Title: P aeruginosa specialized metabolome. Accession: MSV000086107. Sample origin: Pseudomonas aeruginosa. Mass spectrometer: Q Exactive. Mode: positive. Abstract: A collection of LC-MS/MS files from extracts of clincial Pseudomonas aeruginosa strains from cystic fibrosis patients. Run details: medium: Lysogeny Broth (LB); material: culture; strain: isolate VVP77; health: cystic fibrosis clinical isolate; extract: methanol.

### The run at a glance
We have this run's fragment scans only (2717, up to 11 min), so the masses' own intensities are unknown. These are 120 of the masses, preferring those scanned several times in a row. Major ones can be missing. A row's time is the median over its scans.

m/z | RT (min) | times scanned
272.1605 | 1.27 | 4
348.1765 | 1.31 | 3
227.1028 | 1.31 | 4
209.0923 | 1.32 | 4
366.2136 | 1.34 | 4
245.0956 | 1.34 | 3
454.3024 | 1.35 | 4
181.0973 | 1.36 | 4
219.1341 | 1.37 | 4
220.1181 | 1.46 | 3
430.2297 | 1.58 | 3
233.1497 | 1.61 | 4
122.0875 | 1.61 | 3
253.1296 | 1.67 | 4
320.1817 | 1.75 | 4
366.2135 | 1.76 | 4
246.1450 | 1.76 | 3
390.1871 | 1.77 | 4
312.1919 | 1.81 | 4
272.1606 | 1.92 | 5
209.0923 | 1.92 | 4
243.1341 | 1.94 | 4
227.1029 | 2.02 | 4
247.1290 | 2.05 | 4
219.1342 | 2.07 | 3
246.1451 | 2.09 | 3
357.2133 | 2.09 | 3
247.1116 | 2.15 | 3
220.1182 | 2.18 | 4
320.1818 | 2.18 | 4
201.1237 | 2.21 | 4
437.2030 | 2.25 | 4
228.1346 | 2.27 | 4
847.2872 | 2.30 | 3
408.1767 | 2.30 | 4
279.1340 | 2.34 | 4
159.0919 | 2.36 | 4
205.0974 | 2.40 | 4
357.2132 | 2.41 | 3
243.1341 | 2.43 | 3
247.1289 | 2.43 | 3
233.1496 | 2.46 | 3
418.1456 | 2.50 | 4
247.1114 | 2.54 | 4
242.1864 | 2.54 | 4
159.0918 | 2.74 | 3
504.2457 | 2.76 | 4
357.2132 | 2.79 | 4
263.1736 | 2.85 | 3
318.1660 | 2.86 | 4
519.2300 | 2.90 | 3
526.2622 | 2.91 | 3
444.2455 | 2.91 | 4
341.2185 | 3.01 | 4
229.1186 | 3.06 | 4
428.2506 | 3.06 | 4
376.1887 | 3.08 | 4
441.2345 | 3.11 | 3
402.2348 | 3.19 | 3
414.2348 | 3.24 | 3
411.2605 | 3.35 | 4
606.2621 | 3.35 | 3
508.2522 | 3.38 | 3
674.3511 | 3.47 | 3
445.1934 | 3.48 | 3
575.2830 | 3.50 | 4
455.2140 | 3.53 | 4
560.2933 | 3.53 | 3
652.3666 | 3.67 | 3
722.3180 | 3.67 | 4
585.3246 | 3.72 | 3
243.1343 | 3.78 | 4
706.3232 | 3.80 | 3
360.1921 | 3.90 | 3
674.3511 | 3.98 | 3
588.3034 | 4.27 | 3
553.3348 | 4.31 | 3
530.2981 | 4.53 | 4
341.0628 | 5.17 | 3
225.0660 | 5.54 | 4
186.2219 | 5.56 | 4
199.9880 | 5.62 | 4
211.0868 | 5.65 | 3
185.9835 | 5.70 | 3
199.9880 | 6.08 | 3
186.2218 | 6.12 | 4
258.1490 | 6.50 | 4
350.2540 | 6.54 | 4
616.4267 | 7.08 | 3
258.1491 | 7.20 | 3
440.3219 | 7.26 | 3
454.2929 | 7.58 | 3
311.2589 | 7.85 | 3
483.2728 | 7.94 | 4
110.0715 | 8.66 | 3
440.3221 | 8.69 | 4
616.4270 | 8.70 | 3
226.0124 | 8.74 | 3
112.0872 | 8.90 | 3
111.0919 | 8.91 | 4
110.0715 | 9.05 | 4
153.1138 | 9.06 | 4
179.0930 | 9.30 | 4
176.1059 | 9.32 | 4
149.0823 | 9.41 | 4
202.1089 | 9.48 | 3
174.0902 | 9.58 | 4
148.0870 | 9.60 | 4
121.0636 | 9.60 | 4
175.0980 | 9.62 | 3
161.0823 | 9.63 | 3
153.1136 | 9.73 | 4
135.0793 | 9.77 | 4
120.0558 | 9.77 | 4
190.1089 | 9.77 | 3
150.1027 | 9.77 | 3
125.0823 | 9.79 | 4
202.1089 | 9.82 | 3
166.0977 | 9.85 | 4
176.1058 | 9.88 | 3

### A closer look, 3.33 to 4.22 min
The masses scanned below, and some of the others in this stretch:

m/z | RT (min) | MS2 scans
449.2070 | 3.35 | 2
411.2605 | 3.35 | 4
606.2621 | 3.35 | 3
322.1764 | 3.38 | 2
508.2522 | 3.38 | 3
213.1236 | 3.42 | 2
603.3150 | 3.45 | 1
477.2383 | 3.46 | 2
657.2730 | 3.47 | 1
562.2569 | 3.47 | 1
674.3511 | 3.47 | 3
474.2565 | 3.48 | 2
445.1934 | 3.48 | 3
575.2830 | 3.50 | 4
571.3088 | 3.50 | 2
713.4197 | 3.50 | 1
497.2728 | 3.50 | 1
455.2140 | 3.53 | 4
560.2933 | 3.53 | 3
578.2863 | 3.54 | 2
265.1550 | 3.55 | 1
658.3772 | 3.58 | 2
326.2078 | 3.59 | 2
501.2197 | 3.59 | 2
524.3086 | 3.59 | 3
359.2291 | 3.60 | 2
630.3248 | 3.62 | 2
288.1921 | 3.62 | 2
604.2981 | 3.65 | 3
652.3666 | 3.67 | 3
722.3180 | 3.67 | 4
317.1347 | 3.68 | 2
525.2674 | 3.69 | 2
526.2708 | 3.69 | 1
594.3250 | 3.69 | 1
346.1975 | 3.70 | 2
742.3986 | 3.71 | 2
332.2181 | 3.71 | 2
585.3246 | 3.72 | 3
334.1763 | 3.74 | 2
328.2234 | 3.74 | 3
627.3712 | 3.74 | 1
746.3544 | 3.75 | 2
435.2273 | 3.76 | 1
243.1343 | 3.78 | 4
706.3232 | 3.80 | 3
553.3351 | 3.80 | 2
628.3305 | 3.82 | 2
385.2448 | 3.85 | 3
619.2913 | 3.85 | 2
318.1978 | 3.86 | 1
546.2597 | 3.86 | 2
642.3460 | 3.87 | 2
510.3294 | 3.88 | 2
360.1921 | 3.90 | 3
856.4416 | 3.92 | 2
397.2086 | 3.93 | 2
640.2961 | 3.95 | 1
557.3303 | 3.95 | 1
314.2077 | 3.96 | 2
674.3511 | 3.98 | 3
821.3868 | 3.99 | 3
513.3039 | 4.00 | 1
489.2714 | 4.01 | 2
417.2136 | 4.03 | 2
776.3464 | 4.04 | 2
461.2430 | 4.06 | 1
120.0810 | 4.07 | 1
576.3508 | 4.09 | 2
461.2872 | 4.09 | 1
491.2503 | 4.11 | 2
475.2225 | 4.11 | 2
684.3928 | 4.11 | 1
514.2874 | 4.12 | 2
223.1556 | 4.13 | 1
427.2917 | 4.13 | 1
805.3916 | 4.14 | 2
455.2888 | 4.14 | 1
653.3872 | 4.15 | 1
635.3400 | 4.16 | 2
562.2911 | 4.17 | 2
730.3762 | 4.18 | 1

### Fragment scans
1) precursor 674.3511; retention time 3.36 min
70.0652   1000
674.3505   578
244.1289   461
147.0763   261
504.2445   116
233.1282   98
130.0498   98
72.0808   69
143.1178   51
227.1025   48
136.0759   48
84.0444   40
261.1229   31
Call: [M+H]+ of C32H47N7O9; a weak lead is CC(N)C(=O)NC(C(=O)N1CCCC1C(=O)NC(Cc1ccc(O)cc1)C(=O)N1CCCC1C(=O)NC(CCC(N)=O)C(=O)O)C(C)C or something close to it. Class: Carboxylic acids and derivatives.
Fragment ions:
- 70.0652 C4H8N+
- 72.0808 C4H10N+
- 84.0444 C4H6NO+
- 130.0498 C5H8NO3+
- 136.0759 C8H10NO+
- 143.1178 C7H15N2O+
- 147.0763 C5H11N2O3+
- 227.1025 C10H15N2O4+
- 233.1282 C13H17N2O2+
- 244.1289 C10H18N3O4+
- 504.2445 C24H34N5O7+
- 674.3505 C32H48N7O9+ (precursor)

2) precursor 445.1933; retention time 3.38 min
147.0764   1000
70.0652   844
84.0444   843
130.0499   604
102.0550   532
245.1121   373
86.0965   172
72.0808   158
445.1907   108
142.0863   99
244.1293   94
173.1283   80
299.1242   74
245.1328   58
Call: Best ion formula, uncertain: C18H29N4O9+.
Fragment ions:
- 70.0652 C4H8N+
- 72.0808 C4H10N+
- 84.0444 C4H6NO+
- 86.0965 C5H12N+
- 102.0550 C4H8NO2+
- 130.0499 C5H8NO3+
- 142.0863 C7H12NO2+
- 147.0764 C5H11N2O3+
- 173.1283 C8H17N2O2+
- 244.1293 C10H18N3O4+
- 299.1242 C13H19N2O6+
- 445.1907 C18H29N4O9+ (precursor)

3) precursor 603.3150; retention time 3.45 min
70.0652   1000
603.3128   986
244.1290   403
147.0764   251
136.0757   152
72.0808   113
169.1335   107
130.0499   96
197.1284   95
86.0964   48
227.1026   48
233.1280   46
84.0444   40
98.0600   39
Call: Likely CC(C)C(N)C(=O)N1CCCC1C(=O)NC(Cc1ccc(O)cc1)C(=O)N1CCCC1C(=O)NC(CCC(N)=O)C(=O)O or a close isomer (C29H42N6O8, [M+H]+).
Fragment ions:
- 70.0652 C4H8N+
- 72.0808 C4H10N+
- 86.0964 C5H12N+
- 130.0499 C5H8NO3+
- 136.0757 C8H10NO+
- 147.0764 C5H11N2O3+
- 169.1335 C9H17N2O+
- 197.1284 C10H17N2O2+
- 227.1026 C10H15N2O4+
- 233.1280 C13H17N2O2+
- 244.1290 C10H18N3O4+
- 603.3128 C29H43N6O8+ (precursor)

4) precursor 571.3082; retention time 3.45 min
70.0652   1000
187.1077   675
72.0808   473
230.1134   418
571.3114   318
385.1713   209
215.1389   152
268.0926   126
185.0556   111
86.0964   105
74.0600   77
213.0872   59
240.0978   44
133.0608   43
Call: Best ion formula, uncertain: C25H43N6O9+. This spectrum alone may not be enough to confirm it.
Fragment ions:
- 70.0652 C4H8N+
- 72.0808 C4H10N+
- 74.0600 C3H8NO+
- 86.0964 C5H12N+
- 133.0608 C4H9N2O3+
- 185.0556 C7H9N2O4+
- 187.1077 C8H15N2O3+
- 213.0872 C9H13N2O4+
- 215.1389 C10H19N2O3+
- 230.1134 C9H16N3O4+
- 240.0978 C10H14N3O4+
- 268.0926 C11H14N3O5+
- 385.1713 C16H25N4O7+
- 571.3114 C25H43N6O9+ (precursor)

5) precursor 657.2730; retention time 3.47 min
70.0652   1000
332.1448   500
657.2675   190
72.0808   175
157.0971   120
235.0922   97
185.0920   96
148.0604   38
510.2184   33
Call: Best ion formula, uncertain: C27H41N6O13+.
Fragment ions:
- 70.0652 C4H8N+
- 72.0808 C4H10N+
- 157.0971 C7H13N2O2+
- 185.0920 C8H13N2O3+
- 235.0922 C8H15N2O6+
- 332.1448 C13H22N3O7+
- 657.2675 C27H41N6O13+ (precursor)

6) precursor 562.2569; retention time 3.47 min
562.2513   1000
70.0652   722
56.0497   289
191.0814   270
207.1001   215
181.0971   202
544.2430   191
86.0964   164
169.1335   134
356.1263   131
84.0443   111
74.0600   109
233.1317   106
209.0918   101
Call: Likely formula C23H39N5O9S ([M+H]+, ion C23H40N5O9S+). Class: Polypeptides. A better scan would help confirm this.
Fragment ions:
- 56.0497 C3H6N+
- 70.0652 C4H8N+
- 74.0600 C3H8NO+
- 84.0443 C4H6NO+
- 86.0964 C5H12N+
- 169.1335 C9H17N2O+
- 181.0971 C9H13N2O2+
- 191.0814 C10H11N2O2+
- 207.1001 C10H13N3O2+•
- 209.0918 C10H13N2O3+
- 356.1263 C15H22N3O5S+
- 544.2430 C23H38N5O8S+ (loss of H2O)
- 562.2513 C23H40N5O9S+ (precursor)

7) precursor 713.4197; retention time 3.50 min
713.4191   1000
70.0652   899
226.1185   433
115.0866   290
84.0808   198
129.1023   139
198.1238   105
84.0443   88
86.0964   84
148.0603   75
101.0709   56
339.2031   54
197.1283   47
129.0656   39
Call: Best ion formula, uncertain: C32H57N8O10+. Class: Carboxylic acids and derivatives.
Fragment ions:
- 70.0652 C4H8N+
- 84.0443 C4H6NO+
- 84.0808 C5H10N+
- 86.0964 C5H12N+
- 101.0709 C4H9N2O+
- 115.0866 C5H11N2O+
- 129.0656 C5H9N2O2+
- 129.1023 C6H13N2O+
- 148.0603 C5H10NO4+
- 197.1283 C10H17N2O2+
- 198.1238 C9H16N3O2+
- 226.1185 C10H16N3O3+
- 713.4191 C32H57N8O10+ (precursor)

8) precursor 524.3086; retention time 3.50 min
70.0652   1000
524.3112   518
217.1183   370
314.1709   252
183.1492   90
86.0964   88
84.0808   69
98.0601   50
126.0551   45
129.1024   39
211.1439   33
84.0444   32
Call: Small ions: 86.0964 C5H12N+, 84.0808 C5H10N+, 70.0652 C4H8N+. Commonly read as 70.0652 (proline immonium), though other structures fit.

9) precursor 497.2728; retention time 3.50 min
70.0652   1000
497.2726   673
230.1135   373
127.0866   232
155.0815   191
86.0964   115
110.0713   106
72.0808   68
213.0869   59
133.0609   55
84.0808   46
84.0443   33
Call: [M+H]+ of C22H36N6O7; a weak lead is CCC(C)C(NC(=O)C1CCCN1C(=O)CN)C(=O)N1CCCC1C(=O)NC(CC(N)=O)C(=O)O or something close to it. Class: Polypeptides.
Fragment ions:
- 70.0652 C4H8N+
- 72.0808 C4H10N+
- 84.0808 C5H10N+
- 86.0964 C5H12N+
- 110.0713 C5H8N3+
- 127.0866 C6H11N2O+
- 133.0609 C4H9N2O3+
- 155.0815 C7H11N2O2+
- 213.0869 C9H13N2O4+
- 230.1135 C9H16N3O4+
- 497.2726 C22H37N6O7+ (precursor)
Possible structures for C22H36N6O7 [M+H]+ (probability):
- CCC(C)C(NC(=O)C1CCCN1C(=O)CN)C(=O)N1CCCC1C(=O)NC(CC(N)=O)C(=O)O 20%
- CC(C)CC(NC(=O)C1CCCN1C(=O)CN)C(=O)N1CCCC1C(=O)NC(CC(N)=O)C(=O)O (in silico) 6%
- none of these 74%

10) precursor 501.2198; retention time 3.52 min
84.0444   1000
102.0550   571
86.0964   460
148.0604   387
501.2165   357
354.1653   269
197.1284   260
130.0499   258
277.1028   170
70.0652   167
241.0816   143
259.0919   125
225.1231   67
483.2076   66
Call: Likely formula C21H32N4O10 ([M+H]+, ion C21H33N4O10+).
Fragment ions:
- 70.0652 C4H8N+
- 84.0444 C4H6NO+
- 86.0964 C5H12N+
- 102.0550 C4H8NO2+
- 130.0499 C5H8NO3+
- 148.0604 C5H10NO4+
- 197.1284 C10H17N2O2+
- 225.1231 C11H17N2O3+
- 241.0816 C10H13N2O5+
- 259.0919 C10H15N2O6+
- 277.1028 C10H17N2O7+
- 354.1653 C16H24N3O6+
- 483.2076 C21H31N4O9+ (loss of H2O)
- 501.2165 C21H33N4O10+ (precursor)
Possible structures for C21H32N4O10 [M+H]+ (probability):
- CC(C)CC(NC(=O)C1CCC(=O)N1)C(=O)NC(CCC(=O)O)C(=O)NC(CCC(=O)O)C(=O)O (in silico) 13%
- CCC(C)C(NC(=O)C1CCC(=O)N1)C(=O)NC(CCC(=O)O)C(=O)NC(CCC(=O)O)C(=O)O (in silico) 5%
- none of these 82%

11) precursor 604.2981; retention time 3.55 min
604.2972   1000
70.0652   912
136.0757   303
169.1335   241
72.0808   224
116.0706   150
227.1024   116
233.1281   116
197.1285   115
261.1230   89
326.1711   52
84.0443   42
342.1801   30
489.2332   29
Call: Likely beta-casochemotide-1, CC(C)C(NC(=O)C1CCCN1C(=O)C(N)Cc1ccc(O)cc1)C(=O)NC(CCC(=O)O)C(=O)N1CCCC1C(=O)O or a close isomer (C29H41N5O9, [M+H]+). Class: Polypeptides.
Fragment ions:
- 70.0652 C4H8N+
- 72.0808 C4H10N+
- 84.0443 C4H6NO+
- 116.0706 C5H10NO2+
- 136.0757 C8H10NO+
- 169.1335 C9H17N2O+
- 197.1285 C10H17N2O2+
- 227.1024 C10H15N2O4+
- 233.1281 C13H17N2O2+
- 261.1230 C14H17N2O3+
- 326.1711 C15H24N3O5+
- 604.2972 C29H42N5O9+ (precursor)

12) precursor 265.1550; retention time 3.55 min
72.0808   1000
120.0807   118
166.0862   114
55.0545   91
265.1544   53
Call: Likely Valylphenylalanine, CC(C)C(N)C(=O)NC(Cc1ccccc1)C(=O)O or a close isomer (C14H20N2O3, [M+H]+). Class: Carboxylic acids and derivatives.
Fragment ions:
- 55.0545 C4H7+
- 72.0808 C4H10N+
- 120.0807 C8H10N+
- 166.0862 C9H12NO2+ (loss of C5H9NO)
- 265.1544 C14H21N2O3+ (precursor)

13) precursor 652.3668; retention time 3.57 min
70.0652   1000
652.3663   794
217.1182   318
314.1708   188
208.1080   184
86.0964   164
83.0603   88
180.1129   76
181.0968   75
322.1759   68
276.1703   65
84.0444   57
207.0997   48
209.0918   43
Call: Composition C30H50N7O9+; not identified further. A better scan would help confirm this.
Fragment ions:
- 70.0652 C4H8N+
- 83.0603 C4H7N2+
- 84.0444 C4H6NO+
- 86.0964 C5H12N+
- 180.1129 C9H14N3O+
- 181.0968 C9H13N2O2+
- 207.0997 C8H11N6O+
- 208.1080 C10H14N3O2+
- 209.0918 C10H13N2O3+
- 217.1182 C9H17N2O4+
- 276.1703 C15H22N3O2+
- 314.1708 C14H24N3O5+
- 322.1759 C16H24N3O4+
- 652.3663 C30H50N7O9+ (precursor)

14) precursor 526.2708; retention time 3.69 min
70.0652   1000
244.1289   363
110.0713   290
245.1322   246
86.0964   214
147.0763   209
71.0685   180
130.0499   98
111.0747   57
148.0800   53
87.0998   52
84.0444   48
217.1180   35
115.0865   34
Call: Composition C23H37N6O8+; not identified further. The selected precursor is its M+1 isotope peak.

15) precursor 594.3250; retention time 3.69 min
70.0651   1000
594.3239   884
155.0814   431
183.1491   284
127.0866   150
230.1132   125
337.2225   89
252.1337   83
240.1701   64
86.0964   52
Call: [M+H]+ of C27H43N7O8; a weak lead is CCC(C)C(NC(=O)C1CCCN1C(=O)CNC(=O)C1CCCN1)C(=O)N1CCCC1C(=O)NC(CC(N)=O)C(=O)O or something close to it.
Fragment ions:
- 70.0651 C4H8N+
- 86.0964 C5H12N+
- 127.0866 C6H11N2O+
- 155.0814 C7H11N2O2+
- 183.1491 C10H19N2O+
- 230.1132 C9H16N3O4+
- 240.1701 C12H22N3O2+
- 252.1337 C12H18N3O3+
- 594.3239 C27H44N7O8+ (precursor)

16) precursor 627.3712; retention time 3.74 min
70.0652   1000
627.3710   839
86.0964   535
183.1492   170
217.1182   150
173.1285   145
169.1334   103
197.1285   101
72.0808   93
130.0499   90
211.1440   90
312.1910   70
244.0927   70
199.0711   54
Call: [M+H]+ of C29H50N6O9; a weak lead is CCC(C)C(NC(=O)C1CCCN1C(=O)C(N)C(C)C)C(=O)NC(C(=O)N1CCCC1C(=O)NC(C(=O)O)C(C)O)C(C)O or something close to it. Class: Polypeptides.
Fragment ions:
- 70.0652 C4H8N+
- 72.0808 C4H10N+
- 86.0964 C5H12N+
- 130.0499 C5H8NO3+
- 169.1334 C9H17N2O+
- 173.1285 C8H17N2O2+
- 183.1492 C10H19N2O+
- 197.1285 C10H17N2O2+
- 199.0711 C8H11N2O4+
- 211.1440 C11H19N2O2+
- 217.1182 C9H17N2O4+
- 244.0927 C9H14N3O5+
- 312.1910 C15H26N3O4+
- 627.3710 C29H51N6O9+ (precursor)
Possible structures for C29H50N6O9 [M+H]+ (probability):
- CCC(C)C(NC(=O)C1CCCN1C(=O)C(N)C(C)C)C(=O)NC(C(=O)N1CCCC1C(=O)NC(C(=O)O)C(C)O)C(C)O 20%
- CCC(C)C(N)C(=O)N1CCCC1C(=O)NC(C(=O)NC(C(=O)N1CCCC1C(=O)NC(C(=O)O)C(C)O)C(C)O)C(C)C (in silico) 4%
- none of these 76%

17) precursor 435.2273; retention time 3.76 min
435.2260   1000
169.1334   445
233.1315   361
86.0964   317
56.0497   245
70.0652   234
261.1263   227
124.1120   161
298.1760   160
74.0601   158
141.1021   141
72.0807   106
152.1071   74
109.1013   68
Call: Likely formula C18H34N4O6S ([M+H]+, ion C18H35N4O6S+).
Fragment ions:
- 56.0497 C3H6N+
- 70.0652 C4H8N+
- 72.0807 C4H10N+
- 74.0601 C3H8NO+
- 86.0964 C5H12N+
- 109.1013 C8H13+
- 124.1120 C8H14N+
- 141.1021 C7H13N2O+
- 152.1071 C9H14NO+
- 169.1334 C9H17N2O+
- 261.1263 C11H21N2O3S+
- 298.1760 C14H24N3O4+
- 435.2260 C18H35N4O6S+ (precursor)

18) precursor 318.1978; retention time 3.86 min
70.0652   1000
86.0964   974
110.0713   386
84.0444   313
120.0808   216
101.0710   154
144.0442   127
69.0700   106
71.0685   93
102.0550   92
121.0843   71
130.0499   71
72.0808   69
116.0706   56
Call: Small ions: 120.0808 C8H10N+, 116.0706 C5H10NO2+, 110.0713 C5H8N3+, 102.0550 C4H8NO2+, 101.0710 C4H9N2O+, 86.0964 C5H12N+, 84.0444 C4H6NO+, 72.0808 C4H10N+, 70.0652 C4H8N+, 69.0700 C5H9+. Commonly read as 120.0808 (phenylalanine immonium), 110.0713 (histidine immonium), 86.0964 (leucine or isoleucine immonium), though other structures fit.

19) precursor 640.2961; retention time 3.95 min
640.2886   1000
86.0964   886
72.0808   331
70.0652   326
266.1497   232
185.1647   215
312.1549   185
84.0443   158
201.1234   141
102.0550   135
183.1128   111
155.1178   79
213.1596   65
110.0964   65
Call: Small ions: 155.1178 C8H15N2O+, 110.0964 C7H12N+, 102.0550 C4H8NO2+, 86.0964 C5H12N+, 84.0443 C4H6NO+, 72.0808 C4H10N+, 70.0652 C4H8N+. Commonly read as 86.0964 (leucine or isoleucine immonium), 84.0443 (glutamate or glutamine fragment), 70.0652 (proline immonium), though other structures fit.

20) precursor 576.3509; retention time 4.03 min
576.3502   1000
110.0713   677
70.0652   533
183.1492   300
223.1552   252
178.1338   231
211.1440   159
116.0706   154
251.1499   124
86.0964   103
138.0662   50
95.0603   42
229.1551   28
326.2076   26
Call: Likely formula C28H45N7O6 ([M+H]+, ion C28H46N7O6+). Class: Polypeptides.
Fragment ions:
- 70.0652 C4H8N+
- 86.0964 C5H12N+
- 95.0603 C5H7N2+
- 110.0713 C5H8N3+
- 116.0706 C5H10NO2+
- 138.0662 C6H8N3O+
- 178.1338 C10H16N3+
- 183.1492 C10H19N2O+
- 211.1440 C11H19N2O2+
- 223.1552 C11H19N4O+
- 229.1551 C11H21N2O3+
- 251.1499 C12H19N4O2+
- 576.3502 C28H46N7O6+ (precursor)

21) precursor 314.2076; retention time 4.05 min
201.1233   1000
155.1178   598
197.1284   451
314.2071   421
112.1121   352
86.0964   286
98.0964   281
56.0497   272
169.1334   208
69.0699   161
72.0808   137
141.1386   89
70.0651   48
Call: Likely formula C15H27N3O4 ([M+H]+, ion C15H28N3O4+). Class: Carboxylic acids and derivatives.
Fragment ions:
- 56.0497 C3H6N+
- 69.0699 C5H9+
- 70.0651 C4H8N+
- 72.0808 C4H10N+
- 86.0964 C5H12N+
- 98.0964 C6H12N+
- 112.1121 C7H14N+
- 141.1386 C8H17N2+
- 155.1178 C8H15N2O+
- 169.1334 C9H17N2O+
- 197.1284 C10H17N2O2+
- 201.1233 C9H17N2O3+
- 314.2071 C15H28N3O4+ (precursor)

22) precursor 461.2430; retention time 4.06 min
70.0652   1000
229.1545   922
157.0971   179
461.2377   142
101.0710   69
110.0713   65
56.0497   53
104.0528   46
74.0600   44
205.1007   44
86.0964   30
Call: Composition C20H37N4O6S+; not identified further.
Fragment ions:
- 56.0497 C3H6N+
- 70.0652 C4H8N+
- 74.0600 C3H8NO+
- 101.0710 C4H9N2O+
- 104.0528 C4H10NS+
- 110.0713 C5H8N3+
- 157.0971 C7H13N2O2+
- 229.1545 C11H21N2O3+
- 461.2377 C20H37N4O6S+ (precursor)

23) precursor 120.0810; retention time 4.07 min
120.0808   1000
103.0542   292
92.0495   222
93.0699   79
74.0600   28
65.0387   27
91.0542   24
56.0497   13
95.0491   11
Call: Composition C8H10N+; not identified further. Possibly formed in the source.
Fragment ions:
- 56.0497 C3H6N+ (loss of C5H4)
- 65.0387 C5H5+ (loss of C3H5N)
- 91.0542 C7H7+ (loss of CH3N)
- 92.0495 C6H6N+ (loss of C2H4)
- 93.0699 C7H9+ (loss of HCN)
- 103.0542 C8H7+ (loss of NH3)
- 120.0808 C8H10N+ (precursor)

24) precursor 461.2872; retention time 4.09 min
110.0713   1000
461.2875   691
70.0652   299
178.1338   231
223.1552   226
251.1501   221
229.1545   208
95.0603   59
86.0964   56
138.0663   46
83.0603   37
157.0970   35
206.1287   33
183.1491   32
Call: Composition C23H37N6O4+; not identified further. Another ion of the same compound would help confirm this.
Fragment ions:
- 70.0652 C4H8N+
- 86.0964 C5H12N+
- 95.0603 C5H7N2+
- 110.0713 C5H8N3+
- 138.0663 C6H8N3O+
- 178.1338 C10H16N3+
- 223.1552 C11H19N4O+
- 229.1545 C11H21N2O3+
- 251.1501 C12H19N4O2+
- 461.2875 C23H37N6O4+ (precursor)

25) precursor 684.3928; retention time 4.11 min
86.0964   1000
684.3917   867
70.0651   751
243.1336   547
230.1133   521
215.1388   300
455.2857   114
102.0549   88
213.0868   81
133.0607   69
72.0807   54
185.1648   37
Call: Likely formula C31H53N7O10 ([M+H]+, ion C31H54N7O10+). Class: Carboxylic acids and derivatives.
Fragment ions:
- 70.0651 C4H8N+
- 72.0807 C4H10N+
- 86.0964 C5H12N+
- 102.0549 C4H8NO2+
- 133.0607 C4H9N2O3+
- 213.0868 C9H13N2O4+
- 215.1388 C10H19N2O3+
- 230.1133 C9H16N3O4+
- 243.1336 C11H19N2O4+
- 684.3917 C31H54N7O10+ (precursor)

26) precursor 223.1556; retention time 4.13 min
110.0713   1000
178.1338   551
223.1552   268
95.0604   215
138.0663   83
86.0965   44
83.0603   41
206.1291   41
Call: Composition C11H19N4O+; not identified further. Class: Carboxylic acids and derivatives.
Fragment ions:
- 83.0603 C4H7N2+
- 86.0965 C5H12N+
- 95.0604 C5H7N2+
- 110.0713 C5H8N3+
- 138.0663 C6H8N3O+ (loss of C5H11N)
- 178.1338 C10H16N3+ (loss of CH3NO)
- 206.1291 C11H16N3O+ (loss of NH3)
- 223.1552 C11H19N4O+ (precursor)

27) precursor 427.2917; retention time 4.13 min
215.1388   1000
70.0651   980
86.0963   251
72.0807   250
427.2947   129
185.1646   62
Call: Likely formula C21H38N4O5 ([M+H]+, ion C21H39N4O5+).
Fragment ions:
- 70.0651 C4H8N+
- 72.0807 C4H10N+
- 86.0963 C5H12N+
- 185.1646 C10H21N2O+
- 215.1388 C10H19N2O3+
- 427.2947 C21H39N4O5+ (precursor)
Possible structures for C21H38N4O5 [M+H]+ (probability):
- CC(C)CC(NC(=O)C(N)C(C)C)C(=O)N1CCCC1C(=O)NC(C(=O)O)C(C)C 15%
- CCC(C)C(NC(=O)C(N)C(C)C)C(=O)N1CCCC1C(=O)NC(C(=O)O)C(C)C (in silico) 7%
- none of these 78%

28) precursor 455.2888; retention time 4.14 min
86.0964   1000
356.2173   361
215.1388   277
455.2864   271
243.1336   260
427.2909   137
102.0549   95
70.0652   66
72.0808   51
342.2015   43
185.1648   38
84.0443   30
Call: Likely formula C22H38N4O6 ([M+H]+, ion C22H39N4O6+).
Fragment ions:
- 70.0652 C4H8N+
- 72.0808 C4H10N+
- 86.0964 C5H12N+
- 102.0549 C4H8NO2+
- 215.1388 C10H19N2O3+
- 243.1336 C11H19N2O4+
- 342.2015 C16H28N3O5+
- 356.2173 C17H30N3O5+ (loss of C5H9NO)
- 427.2909 C21H39N4O5+ (loss of CO)
- 455.2864 C22H39N4O6+ (precursor)
Possible structures for C22H38N4O6 [M+H]+ (probability):
- CCC(C)C1NC(=O)C(CCC(=O)O)NC(=O)C(C(C)CC)NC(=O)C(C(C)C)NC1=O (in silico) 5%
- CCC(C)C1NC(=O)C(CCC(=O)O)NC(=O)C(C(C)C)NC(=O)C(C(C)CC)NC1=O (in silico) 3%
- CCC(C)C1NC(=O)C(CCC(=O)O)NC(=O)C(CC(C)C)NC(=O)C(C(C)C)NC1=O (in silico) 3%
- none of these 89%

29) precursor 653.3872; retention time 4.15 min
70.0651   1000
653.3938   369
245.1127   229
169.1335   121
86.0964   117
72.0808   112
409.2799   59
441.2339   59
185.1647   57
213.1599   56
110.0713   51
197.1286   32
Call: [M+H]+ of C31H52N6O9; a weak lead is CC(C)CC(NC(=O)C(N)C(C)C)C(=O)N1CCCC1C(=O)NC(C(=O)N1CCCC1C(=O)NC(CCC(=O)O)C(=O)O)C(C)C or something close to it.
Fragment ions:
- 70.0651 C4H8N+
- 72.0808 C4H10N+
- 86.0964 C5H12N+
- 110.0713 C5H8N3+
- 169.1335 C9H17N2O+
- 185.1647 C10H21N2O+
- 213.1599 C11H21N2O2+
- 245.1127 C10H17N2O5+
- 441.2339 C20H33N4O7+
- 653.3938 C31H53N6O9+ (precursor)

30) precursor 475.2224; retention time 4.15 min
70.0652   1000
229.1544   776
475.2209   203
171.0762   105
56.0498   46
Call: Composition C20H35N4O7S+; not identified further.
Fragment ions:
- 56.0498 C3H6N+
- 70.0652 C4H8N+
- 171.0762 C7H11N2O3+
- 229.1544 C11H21N2O3+
- 475.2209 C20H35N4O7S+ (precursor)

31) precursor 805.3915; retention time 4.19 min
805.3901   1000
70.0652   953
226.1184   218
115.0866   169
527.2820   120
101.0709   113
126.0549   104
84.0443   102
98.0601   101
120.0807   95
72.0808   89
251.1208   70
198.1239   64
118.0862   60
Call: Likely formula C37H56N8O10S ([M+H]+, ion C37H57N8O10S+). Class: Polypeptides.
Fragment ions:
- 70.0652 C4H8N+
- 72.0808 C4H10N+
- 84.0443 C4H6NO+
- 98.0601 C5H8NO+
- 101.0709 C4H9N2O+
- 115.0866 C5H11N2O+
- 118.0862 C5H12NO2+
- 120.0807 C8H10N+
- 126.0549 C6H8NO2+
- 198.1239 C9H16N3O2+
- 226.1184 C10H16N3O3+
- 805.3901 C37H57N8O10S+ (precursor)
Possible structures for C37H56N8O10S [M+H]+ (probability):
- CSCCC(N)C(=O)NC(Cc1ccccc1)C(=O)N1CCCC1C(=O)N1CCCC1C(=O)NC(CCC(N)=O)C(=O)NC(CO)C(=O)NC(C(=O)O)C(C)C (in silico) 19%
- none of these 81%

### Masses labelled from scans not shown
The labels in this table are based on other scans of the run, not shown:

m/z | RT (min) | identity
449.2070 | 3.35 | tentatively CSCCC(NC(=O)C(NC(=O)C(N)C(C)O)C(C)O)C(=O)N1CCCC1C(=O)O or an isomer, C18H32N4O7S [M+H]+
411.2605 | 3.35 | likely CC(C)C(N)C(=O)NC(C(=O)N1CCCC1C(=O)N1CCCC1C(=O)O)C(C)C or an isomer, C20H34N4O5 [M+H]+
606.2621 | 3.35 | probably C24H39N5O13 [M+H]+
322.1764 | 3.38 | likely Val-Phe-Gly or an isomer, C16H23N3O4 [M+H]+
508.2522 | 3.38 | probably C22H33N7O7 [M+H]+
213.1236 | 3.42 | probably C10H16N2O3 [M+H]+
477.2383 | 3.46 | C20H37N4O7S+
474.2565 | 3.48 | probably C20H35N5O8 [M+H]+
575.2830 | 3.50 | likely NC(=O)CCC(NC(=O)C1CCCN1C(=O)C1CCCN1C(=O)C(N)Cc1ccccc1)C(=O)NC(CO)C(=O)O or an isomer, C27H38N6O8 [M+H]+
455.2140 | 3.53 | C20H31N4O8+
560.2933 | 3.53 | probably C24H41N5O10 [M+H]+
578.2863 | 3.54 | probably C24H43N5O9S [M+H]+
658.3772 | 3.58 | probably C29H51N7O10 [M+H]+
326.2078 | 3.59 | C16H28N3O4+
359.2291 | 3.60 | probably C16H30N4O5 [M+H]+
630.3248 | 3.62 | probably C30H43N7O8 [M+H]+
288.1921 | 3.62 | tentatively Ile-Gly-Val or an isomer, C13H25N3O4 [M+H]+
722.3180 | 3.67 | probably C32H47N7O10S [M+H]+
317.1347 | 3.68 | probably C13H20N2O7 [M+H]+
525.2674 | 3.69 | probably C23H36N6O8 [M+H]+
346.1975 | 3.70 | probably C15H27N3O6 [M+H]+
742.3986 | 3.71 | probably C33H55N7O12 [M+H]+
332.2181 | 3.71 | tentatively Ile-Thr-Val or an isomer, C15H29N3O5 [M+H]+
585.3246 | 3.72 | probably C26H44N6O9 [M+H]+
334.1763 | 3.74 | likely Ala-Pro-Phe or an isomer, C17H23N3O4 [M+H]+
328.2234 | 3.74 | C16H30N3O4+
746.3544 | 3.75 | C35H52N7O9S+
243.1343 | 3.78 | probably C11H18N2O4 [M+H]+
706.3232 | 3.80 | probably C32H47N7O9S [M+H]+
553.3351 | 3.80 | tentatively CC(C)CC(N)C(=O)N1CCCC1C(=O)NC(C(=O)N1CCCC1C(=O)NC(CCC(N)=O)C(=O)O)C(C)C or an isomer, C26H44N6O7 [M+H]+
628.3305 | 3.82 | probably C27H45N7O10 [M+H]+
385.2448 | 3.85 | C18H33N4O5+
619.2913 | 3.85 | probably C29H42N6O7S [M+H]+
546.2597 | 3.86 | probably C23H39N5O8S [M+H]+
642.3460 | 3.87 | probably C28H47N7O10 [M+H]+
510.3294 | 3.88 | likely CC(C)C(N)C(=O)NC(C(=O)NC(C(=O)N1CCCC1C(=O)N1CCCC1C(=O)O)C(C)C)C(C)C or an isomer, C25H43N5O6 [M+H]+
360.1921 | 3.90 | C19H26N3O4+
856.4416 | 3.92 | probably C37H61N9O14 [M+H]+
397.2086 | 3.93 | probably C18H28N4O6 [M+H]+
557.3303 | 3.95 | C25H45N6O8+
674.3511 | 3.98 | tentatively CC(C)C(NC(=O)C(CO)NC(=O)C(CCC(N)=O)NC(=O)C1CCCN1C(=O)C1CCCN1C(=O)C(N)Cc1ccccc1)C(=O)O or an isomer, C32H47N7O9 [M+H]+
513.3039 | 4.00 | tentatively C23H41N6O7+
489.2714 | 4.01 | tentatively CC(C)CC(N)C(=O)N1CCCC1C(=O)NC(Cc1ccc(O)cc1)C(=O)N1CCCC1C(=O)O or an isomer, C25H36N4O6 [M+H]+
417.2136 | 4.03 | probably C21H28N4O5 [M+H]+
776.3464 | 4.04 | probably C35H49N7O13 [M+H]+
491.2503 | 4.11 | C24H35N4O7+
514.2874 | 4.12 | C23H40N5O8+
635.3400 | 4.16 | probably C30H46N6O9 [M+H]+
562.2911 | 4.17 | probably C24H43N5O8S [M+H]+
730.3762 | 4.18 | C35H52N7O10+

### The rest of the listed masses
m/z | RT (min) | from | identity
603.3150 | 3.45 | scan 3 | likely CC(C)C(N)C(=O)N1CCCC1C(=O)NC(Cc1ccc(O)cc1)C(=O)N1CCCC1C(=O)NC(CCC(N)=O)C(=O)O or an isomer, C29H42N6O8 [M+H]+
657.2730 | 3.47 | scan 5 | tentatively C27H41N6O13+
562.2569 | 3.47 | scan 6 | probably C23H39N5O9S [M+H]+
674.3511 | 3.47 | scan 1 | tentatively CC(N)C(=O)NC(C(=O)N1CCCC1C(=O)NC(Cc1ccc(O)cc1)C(=O)N1CCCC1C(=O)NC(CCC(N)=O)C(=O)O)C(C)C or an isomer, C32H47N7O9 [M+H]+
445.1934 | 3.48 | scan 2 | tentatively C18H29N4O9+
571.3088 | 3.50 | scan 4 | tentatively C25H43N6O9+
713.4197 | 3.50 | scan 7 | tentatively C32H57N8O10+
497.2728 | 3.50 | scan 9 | tentatively CCC(C)C(NC(=O)C1CCCN1C(=O)CN)C(=O)N1CCCC1C(=O)NC(CC(N)=O)C(=O)O or an isomer, C22H36N6O7 [M+H]+
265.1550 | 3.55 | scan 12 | likely Valylphenylalanine or an isomer, C14H20N2O3 [M+H]+
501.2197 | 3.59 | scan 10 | probably C21H32N4O10 [M+H]+
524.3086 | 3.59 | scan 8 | unlabelled
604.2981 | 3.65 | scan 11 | likely beta-casochemotide-1 or an isomer, C29H41N5O9 [M+H]+
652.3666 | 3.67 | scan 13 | probably C30H50N7O9+
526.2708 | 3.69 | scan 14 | perhaps an isotope peak of C23H37N6O8+
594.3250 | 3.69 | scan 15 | tentatively CCC(C)C(NC(=O)C1CCCN1C(=O)CNC(=O)C1CCCN1)C(=O)N1CCCC1C(=O)NC(CC(N)=O)C(=O)O or an isomer, C27H43N7O8 [M+H]+
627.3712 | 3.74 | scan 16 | tentatively CCC(C)C(NC(=O)C1CCCN1C(=O)C(N)C(C)C)C(=O)NC(C(=O)N1CCCC1C(=O)NC(C(=O)O)C(C)O)C(C)O or an isomer, C29H50N6O9 [M+H]+
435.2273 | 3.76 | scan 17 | probably C18H34N4O6S [M+H]+
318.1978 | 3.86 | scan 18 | unlabelled
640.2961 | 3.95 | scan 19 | unlabelled
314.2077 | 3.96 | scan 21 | probably C15H27N3O4 [M+H]+
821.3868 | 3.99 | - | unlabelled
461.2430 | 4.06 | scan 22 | C20H37N4O6S+
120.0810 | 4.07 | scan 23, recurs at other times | C8H10N+ (perhaps background, or a peak's tail)
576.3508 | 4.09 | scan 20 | probably C28H45N7O6 [M+H]+
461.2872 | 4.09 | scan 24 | probably C23H37N6O4+
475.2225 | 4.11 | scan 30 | C20H35N4O7S+
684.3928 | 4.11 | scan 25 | probably C31H53N7O10 [M+H]+
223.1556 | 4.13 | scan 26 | C11H19N4O+
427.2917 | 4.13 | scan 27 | probably C21H38N4O5 [M+H]+
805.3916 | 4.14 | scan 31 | probably C37H56N8O10S [M+H]+
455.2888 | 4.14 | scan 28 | probably C22H38N4O6 [M+H]+
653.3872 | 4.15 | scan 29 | tentatively CC(C)CC(NC(=O)C(N)C(C)C)C(=O)N1CCCC1C(=O)NC(C(=O)N1CCCC1C(=O)NC(CCC(=O)O)C(=O)O)C(C)C or an isomer, C31H52N6O9 [M+H]+